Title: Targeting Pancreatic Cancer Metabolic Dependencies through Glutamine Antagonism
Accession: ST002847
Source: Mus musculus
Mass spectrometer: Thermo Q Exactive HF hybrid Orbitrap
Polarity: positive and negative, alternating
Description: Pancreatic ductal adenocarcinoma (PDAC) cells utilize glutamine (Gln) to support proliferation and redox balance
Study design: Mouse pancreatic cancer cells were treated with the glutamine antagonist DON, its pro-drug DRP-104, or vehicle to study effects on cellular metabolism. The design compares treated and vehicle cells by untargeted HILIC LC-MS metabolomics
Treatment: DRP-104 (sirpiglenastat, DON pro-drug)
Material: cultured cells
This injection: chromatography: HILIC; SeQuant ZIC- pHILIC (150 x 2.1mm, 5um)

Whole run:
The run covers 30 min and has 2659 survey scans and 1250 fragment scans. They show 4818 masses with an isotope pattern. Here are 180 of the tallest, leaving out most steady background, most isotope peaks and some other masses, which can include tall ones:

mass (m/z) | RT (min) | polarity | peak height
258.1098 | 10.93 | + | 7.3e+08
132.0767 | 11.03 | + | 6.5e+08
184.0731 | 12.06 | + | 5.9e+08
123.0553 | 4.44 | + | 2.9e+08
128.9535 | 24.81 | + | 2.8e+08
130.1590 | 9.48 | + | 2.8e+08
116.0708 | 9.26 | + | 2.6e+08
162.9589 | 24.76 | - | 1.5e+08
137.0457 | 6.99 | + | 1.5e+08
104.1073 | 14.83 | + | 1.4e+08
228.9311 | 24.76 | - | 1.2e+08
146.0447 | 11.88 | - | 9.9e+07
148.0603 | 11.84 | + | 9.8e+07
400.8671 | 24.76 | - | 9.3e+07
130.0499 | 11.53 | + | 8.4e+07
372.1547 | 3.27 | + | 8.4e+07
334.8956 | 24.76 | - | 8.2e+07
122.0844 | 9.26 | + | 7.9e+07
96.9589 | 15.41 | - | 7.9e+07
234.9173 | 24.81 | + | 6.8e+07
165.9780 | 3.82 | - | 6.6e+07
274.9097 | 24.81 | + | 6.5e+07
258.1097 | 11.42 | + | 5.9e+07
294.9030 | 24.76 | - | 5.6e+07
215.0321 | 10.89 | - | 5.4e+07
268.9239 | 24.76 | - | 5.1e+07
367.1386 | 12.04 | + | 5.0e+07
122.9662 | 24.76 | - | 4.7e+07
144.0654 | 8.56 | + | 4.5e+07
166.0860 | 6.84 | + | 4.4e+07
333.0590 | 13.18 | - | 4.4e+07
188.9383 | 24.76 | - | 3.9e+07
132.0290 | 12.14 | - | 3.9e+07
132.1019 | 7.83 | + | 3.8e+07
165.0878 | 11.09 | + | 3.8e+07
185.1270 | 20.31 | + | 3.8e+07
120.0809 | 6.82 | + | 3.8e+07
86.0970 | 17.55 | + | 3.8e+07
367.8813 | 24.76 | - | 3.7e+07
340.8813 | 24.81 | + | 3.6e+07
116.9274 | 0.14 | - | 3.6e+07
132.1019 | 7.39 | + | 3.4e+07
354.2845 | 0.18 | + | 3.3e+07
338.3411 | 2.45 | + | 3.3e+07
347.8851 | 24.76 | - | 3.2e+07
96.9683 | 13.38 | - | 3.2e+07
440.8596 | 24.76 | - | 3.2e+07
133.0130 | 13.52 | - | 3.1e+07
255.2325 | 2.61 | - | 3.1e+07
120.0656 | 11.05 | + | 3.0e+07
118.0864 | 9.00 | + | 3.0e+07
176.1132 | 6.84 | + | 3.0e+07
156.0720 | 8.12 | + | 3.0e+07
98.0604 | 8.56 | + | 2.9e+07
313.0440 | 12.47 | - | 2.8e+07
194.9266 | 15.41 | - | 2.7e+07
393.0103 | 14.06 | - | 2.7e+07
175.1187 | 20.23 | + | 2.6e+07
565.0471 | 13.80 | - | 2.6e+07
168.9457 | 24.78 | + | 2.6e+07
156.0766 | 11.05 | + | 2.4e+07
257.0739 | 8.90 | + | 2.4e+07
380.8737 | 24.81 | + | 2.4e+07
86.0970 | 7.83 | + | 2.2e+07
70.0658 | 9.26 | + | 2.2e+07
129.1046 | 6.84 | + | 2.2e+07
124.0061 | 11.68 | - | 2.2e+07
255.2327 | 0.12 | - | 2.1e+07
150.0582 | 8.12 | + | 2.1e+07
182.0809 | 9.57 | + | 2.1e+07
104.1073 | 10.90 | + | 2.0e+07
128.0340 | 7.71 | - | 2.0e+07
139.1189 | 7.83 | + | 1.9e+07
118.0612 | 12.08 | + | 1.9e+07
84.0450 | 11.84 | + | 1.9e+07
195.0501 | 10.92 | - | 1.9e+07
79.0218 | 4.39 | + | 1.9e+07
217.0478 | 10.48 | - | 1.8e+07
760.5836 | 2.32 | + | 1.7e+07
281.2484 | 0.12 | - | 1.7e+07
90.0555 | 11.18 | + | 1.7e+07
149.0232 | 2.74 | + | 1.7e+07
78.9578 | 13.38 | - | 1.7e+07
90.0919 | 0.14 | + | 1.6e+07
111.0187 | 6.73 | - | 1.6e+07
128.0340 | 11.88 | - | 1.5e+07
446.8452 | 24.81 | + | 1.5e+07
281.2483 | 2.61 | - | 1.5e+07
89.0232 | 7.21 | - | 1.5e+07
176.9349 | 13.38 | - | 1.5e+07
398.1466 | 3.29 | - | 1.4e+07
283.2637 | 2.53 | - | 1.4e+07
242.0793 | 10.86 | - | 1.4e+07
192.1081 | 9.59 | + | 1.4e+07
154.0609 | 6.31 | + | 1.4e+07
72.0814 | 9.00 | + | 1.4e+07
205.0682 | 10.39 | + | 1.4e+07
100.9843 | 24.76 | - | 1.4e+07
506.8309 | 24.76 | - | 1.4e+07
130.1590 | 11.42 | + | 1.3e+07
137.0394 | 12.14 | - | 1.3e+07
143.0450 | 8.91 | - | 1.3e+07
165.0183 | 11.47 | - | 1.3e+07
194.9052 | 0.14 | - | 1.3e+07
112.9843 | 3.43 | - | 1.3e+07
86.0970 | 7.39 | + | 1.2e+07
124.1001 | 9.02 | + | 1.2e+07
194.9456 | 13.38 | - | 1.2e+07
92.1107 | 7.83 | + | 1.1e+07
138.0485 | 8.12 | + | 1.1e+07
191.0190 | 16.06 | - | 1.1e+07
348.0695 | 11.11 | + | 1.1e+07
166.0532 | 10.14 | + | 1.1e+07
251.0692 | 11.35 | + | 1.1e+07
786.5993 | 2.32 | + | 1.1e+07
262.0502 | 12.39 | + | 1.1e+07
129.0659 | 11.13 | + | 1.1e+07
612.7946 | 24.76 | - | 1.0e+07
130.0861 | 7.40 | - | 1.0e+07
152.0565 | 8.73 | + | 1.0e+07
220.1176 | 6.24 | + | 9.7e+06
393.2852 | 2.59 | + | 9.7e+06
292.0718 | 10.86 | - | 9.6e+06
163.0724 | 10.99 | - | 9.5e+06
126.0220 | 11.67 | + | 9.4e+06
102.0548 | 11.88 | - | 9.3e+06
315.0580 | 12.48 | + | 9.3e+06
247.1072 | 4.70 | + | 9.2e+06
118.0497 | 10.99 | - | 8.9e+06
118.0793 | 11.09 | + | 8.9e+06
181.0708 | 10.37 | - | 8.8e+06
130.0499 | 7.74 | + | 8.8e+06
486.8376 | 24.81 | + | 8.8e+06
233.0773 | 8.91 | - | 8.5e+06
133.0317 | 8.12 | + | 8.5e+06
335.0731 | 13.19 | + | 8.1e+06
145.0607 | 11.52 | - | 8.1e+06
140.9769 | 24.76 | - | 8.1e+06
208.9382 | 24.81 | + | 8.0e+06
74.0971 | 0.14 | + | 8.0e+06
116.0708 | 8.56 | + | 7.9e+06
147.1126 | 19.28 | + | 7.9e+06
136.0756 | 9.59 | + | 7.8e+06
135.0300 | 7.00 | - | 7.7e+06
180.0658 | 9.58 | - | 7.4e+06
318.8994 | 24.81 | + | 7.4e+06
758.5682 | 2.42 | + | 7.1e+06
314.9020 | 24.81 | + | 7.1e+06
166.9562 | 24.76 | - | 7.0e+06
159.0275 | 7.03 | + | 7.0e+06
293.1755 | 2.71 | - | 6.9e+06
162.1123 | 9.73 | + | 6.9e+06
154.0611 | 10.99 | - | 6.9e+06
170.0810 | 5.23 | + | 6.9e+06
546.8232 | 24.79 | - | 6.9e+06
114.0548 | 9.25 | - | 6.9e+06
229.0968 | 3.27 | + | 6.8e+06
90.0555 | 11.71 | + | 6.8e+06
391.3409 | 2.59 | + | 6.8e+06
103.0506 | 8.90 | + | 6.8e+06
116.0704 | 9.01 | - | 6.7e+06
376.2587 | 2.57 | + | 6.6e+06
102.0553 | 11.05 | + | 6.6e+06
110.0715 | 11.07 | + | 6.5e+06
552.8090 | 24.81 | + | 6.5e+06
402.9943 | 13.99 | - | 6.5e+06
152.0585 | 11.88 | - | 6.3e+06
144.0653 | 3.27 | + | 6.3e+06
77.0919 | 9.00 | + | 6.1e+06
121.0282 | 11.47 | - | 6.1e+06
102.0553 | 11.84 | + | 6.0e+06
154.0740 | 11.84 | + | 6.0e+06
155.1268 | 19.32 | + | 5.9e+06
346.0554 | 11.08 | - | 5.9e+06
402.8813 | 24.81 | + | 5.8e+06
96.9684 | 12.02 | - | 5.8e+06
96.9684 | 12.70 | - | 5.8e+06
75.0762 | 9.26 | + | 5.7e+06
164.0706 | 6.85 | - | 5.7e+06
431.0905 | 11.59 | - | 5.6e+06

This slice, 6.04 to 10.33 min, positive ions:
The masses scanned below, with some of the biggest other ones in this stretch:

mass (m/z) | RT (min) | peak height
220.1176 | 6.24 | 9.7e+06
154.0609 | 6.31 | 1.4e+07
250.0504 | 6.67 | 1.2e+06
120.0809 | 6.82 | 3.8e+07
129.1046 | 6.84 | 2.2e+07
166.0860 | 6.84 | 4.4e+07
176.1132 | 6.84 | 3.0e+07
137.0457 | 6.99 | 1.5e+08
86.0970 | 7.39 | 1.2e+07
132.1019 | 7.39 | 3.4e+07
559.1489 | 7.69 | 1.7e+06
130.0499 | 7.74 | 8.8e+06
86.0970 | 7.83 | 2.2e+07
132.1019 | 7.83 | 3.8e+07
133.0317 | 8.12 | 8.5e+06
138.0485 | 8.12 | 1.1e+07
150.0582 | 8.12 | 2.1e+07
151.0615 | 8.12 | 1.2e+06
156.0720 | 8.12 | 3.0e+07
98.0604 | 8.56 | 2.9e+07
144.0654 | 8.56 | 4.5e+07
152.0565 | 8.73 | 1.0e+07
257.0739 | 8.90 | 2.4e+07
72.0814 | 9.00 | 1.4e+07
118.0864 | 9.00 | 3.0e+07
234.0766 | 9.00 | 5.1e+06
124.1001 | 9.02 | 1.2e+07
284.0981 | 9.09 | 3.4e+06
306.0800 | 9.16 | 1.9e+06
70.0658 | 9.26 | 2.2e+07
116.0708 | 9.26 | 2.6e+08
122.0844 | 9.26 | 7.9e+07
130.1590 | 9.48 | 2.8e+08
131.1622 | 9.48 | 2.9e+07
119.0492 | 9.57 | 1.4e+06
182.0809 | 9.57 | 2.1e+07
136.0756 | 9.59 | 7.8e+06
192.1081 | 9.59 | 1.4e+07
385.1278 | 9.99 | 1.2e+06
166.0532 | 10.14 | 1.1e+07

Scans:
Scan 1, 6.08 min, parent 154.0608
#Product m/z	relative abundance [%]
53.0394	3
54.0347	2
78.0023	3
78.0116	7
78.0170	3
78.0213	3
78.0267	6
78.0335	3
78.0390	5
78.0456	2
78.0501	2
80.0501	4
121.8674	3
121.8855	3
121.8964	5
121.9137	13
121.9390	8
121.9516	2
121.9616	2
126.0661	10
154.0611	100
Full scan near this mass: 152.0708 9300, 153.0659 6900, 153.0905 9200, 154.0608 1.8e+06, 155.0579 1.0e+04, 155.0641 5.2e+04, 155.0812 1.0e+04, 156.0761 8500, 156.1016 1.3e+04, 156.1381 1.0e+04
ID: Tentative composition C6H8N3O2+.

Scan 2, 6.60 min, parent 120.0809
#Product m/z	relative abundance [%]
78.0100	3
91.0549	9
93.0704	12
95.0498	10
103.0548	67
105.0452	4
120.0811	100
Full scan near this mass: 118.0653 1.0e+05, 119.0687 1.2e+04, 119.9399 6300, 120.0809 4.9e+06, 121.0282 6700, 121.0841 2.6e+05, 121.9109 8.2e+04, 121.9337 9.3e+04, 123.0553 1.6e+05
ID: The ion is C8H10N+.
Peak formulas, by exact mass:
  91.0549: C7H7+ loss of CH3N
  93.0704: C7H9+ loss of HCN
  103.0548: C8H7+ loss of NH3
  120.0811: C8H10N+ precursor

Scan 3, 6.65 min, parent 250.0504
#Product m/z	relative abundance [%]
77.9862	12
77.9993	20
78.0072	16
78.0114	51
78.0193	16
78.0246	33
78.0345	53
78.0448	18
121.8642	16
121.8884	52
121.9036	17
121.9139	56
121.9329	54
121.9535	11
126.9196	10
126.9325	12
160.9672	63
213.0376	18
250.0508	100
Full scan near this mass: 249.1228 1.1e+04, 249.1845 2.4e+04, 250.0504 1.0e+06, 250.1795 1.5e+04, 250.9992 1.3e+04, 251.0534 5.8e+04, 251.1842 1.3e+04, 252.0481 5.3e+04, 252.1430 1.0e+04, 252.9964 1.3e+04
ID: The ion is C7H17KNO4S+. This ion alone may not settle the call.

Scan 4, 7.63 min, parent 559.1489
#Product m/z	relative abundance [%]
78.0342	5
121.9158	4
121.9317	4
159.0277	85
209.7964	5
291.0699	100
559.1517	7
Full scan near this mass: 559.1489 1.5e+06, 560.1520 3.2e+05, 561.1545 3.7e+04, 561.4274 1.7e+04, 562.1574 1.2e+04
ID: The ion is C20H24N8NaO10+. Likely class: Purine nucleosides.
Peak formulas, by exact mass:
  78.0342: C5H4N+
  559.1517: C20H24N8NaO10+ precursor

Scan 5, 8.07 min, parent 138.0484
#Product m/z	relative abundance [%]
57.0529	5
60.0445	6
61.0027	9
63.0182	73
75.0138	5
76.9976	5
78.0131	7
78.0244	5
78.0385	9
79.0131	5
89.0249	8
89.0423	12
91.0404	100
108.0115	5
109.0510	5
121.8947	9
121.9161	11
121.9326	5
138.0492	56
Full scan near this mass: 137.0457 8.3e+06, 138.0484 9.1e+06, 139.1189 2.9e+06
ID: Neutral losses: C2H5NO2 to 63.0182.

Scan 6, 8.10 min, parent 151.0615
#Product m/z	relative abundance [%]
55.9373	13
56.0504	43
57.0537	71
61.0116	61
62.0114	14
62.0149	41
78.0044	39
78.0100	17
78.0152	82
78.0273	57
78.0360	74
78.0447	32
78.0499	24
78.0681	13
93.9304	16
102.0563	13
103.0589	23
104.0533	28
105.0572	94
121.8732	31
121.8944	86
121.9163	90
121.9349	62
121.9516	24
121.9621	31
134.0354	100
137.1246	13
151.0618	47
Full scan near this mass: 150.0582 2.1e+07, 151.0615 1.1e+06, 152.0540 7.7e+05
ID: The ion is C5H12NO2S+. What was isolated is the M+1 isotope of that ion.

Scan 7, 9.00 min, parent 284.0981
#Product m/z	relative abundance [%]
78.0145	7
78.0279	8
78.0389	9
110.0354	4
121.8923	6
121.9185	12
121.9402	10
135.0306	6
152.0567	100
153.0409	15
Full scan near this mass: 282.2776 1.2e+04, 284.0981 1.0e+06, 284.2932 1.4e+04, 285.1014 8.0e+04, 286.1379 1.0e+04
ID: Likely formula C10H13N5O5 ([M+H]+, ion C10H14N5O5+). This scan alone may not settle the call.
Peak formulas, by exact mass:
  110.0354: C4H4N3O+ loss of C6H10N2O4
  135.0306: C5H3N4O+ loss of C5H11NO4
  153.0409: C5H5N4O2+ loss of C5H9NO3
Structure candidates for C10H13N5O5 [M+H]+, most likely first:
  Guanosine, Nc1nc2c(ncn2C2OC(CO)C(O)C2O)c(=O)[nH]1 35%
  Crotonoside, Nc1nc(O)nc2c1ncn2C1OC(CO)C(O)C1O 4%
  other 61%

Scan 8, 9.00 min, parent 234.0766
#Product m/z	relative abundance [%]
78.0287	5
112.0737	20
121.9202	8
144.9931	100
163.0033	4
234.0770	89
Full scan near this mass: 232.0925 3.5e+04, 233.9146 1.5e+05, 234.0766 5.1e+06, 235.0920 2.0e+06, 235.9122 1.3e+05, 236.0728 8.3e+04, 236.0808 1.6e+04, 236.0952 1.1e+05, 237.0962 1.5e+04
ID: The ion is C7H17NNaO4S+. Likely class: Organic sulfonic acids and derivatives. This ion alone may not settle the call.
Peak formulas, by exact mass:
  112.0737: C4H11NNaO+ loss of C3H6O3S
  144.9931: C3H6NaO3S+ loss of C4H11NO
  234.0770: C7H17NNaO4S+ precursor

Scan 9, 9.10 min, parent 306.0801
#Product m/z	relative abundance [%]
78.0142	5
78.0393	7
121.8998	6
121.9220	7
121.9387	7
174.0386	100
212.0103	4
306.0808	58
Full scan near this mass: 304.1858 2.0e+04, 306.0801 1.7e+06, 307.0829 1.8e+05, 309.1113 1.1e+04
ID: Appears at about the same time as scan 7, and together they fit one molecule, C10H13N5O5, as [M+H]+ there and [M+Na]+ here. The ion is then C10H13N5NaO5+.

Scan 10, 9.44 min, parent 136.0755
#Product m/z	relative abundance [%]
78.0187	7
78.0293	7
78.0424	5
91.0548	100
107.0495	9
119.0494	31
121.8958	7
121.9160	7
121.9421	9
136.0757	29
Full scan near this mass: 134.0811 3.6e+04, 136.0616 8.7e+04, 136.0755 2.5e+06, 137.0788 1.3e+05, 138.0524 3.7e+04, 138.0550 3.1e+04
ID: The ion is C8H10NO+. May be an in-source fragment.
Peak formulas, by exact mass:
  91.0548: C7H7+ loss of CH3NO
  107.0495: C7H7O+ loss of CH3N
  119.0494: C8H7O+ loss of NH3
  136.0757: C8H10NO+ precursor

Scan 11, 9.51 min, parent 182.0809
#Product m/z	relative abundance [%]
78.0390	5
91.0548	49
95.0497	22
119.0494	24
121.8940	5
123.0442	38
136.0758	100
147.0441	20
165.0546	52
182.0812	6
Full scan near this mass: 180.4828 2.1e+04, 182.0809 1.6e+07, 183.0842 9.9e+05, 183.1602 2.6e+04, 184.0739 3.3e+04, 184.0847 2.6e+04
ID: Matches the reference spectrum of Tyrosine. Formula C9H11NO3, ion [M+H]+, structure NC(Cc1ccc(O)cc1)C(=O)O.
Peak formulas, by exact mass:
  91.0548: C7H7+ loss of C2H5NO3
  95.0497: C6H7O+ loss of C3H5NO2
  119.0494: C8H7O+ loss of CH5NO2
  123.0442: C7H7O2+ loss of C2H5NO
  136.0758: C8H10NO+ loss of CH2O2
  147.0441: C9H7O2+ loss of H2O + NH3
  165.0546: C9H9O3+ loss of NH3
  182.0812: C9H12NO3+ precursor

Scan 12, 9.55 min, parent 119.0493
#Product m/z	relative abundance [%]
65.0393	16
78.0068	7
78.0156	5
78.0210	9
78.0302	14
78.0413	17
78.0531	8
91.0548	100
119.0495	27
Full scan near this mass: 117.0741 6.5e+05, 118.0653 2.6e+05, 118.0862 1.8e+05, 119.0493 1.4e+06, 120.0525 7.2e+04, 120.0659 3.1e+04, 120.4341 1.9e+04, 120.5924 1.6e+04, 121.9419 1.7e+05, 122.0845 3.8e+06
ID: Comes out with scan 11, which has this ion among its fragments, so it may be a piece broken off in the ion source. Without that clue: The ion is C8H7O+. This ion alone may not settle the call.
Peak formulas, by exact mass:
  65.0393: C5H5+ loss of C3H2O
  91.0548: C7H7+ loss of CO
  119.0495: C8H7O+ precursor

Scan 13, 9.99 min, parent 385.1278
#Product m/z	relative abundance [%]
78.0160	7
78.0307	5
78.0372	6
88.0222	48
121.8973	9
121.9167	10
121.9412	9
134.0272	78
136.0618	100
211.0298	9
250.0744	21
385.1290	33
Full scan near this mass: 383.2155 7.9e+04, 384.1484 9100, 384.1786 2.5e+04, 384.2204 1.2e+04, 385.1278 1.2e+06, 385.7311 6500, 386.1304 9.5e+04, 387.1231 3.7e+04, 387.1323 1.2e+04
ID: [M+H]+ of S-adenosylhomocysteine (C14H20N6O5S); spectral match. Nc1ncnc2c1ncn2C1OC(CSCCC(N)C(=O)O)C(O)C1O.
Peak formulas, by exact mass:
  88.0222: C3H6NS+
  134.0272: C4H8NO2S+
  385.1290: C14H21N6O5S+ precursor

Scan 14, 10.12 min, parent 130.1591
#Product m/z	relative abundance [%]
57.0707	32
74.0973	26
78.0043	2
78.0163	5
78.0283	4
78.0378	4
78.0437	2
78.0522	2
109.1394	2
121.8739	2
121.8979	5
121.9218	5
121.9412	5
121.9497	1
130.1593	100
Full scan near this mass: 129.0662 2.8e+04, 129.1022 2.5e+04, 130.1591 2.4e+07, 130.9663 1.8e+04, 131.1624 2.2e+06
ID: The ion is C8H20N+. Likely class: Organonitrogen compounds.
Peak formulas, by exact mass:
  57.0707: C4H9+ loss of C4H11N
  74.0973: C4H12N+ loss of C4H8
  130.1593: C8H20N+ precursor

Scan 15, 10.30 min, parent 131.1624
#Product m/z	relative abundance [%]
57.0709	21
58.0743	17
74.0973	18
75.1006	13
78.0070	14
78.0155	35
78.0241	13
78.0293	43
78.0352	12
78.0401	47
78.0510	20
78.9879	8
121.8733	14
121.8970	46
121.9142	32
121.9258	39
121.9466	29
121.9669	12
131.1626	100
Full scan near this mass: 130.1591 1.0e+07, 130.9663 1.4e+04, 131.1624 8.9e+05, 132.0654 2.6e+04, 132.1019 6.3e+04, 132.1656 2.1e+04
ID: Neutral losses: C4H8 to 75.1006.

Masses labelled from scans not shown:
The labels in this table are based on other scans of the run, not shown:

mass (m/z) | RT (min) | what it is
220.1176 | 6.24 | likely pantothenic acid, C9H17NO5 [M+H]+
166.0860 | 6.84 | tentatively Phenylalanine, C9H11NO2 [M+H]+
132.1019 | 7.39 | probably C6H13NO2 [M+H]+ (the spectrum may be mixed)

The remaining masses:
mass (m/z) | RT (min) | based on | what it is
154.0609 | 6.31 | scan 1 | tentatively C6H8N3O2+
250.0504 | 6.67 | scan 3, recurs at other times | probably C7H17KNO4S+ (perhaps background, or a peak's tail)
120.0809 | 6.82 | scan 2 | C8H10N+
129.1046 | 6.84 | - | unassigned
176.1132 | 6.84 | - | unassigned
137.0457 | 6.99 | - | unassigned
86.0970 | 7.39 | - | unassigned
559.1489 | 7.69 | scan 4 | C20H24N8NaO10+
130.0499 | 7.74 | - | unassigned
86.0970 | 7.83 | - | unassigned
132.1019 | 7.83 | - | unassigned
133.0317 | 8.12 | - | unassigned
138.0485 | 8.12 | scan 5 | unassigned
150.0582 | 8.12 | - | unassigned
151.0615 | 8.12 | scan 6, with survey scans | probably an isotope peak of 150.0582
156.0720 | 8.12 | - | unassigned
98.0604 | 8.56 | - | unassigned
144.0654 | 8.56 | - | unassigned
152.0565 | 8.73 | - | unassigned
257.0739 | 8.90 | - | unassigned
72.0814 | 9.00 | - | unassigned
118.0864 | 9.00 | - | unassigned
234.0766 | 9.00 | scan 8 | probably C7H17NNaO4S+
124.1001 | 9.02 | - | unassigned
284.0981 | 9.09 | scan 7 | probably C10H13N5O5 [M+H]+
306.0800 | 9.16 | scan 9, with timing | probably [M+Na]+ of the molecule that gives 284.0981 (C10H13N5O5)
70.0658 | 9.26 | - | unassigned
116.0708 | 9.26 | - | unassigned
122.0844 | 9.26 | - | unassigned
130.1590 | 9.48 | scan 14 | C8H20N+
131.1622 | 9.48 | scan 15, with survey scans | probably an isotope peak of 130.1590
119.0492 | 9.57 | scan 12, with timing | C8H7O+, probably an in-source fragment of the molecule that gives 182.0809 (putatively Tyrosine)
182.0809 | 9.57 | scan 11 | putatively Tyrosine, C9H11NO3 [M+H]+
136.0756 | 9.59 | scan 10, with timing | C8H10NO+, probably an in-source fragment of the molecule that gives 182.0809 (putatively Tyrosine)
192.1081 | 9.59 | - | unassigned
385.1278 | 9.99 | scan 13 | putatively S-adenosylhomocysteine, C14H20N6O5S [M+H]+
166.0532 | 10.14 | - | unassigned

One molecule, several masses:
- At 9.09 min, 2 masses probably come from one molecule, C10H13N5O5: 284.0981 [M+H]+ and 306.0800 [M+Na]+.
- At 9.57 min, 3 masses probably come from one molecule, putatively Tyrosine (C9H11NO3): 182.0809 [M+H]+, 119.0492 fragment and 136.0756 fragment.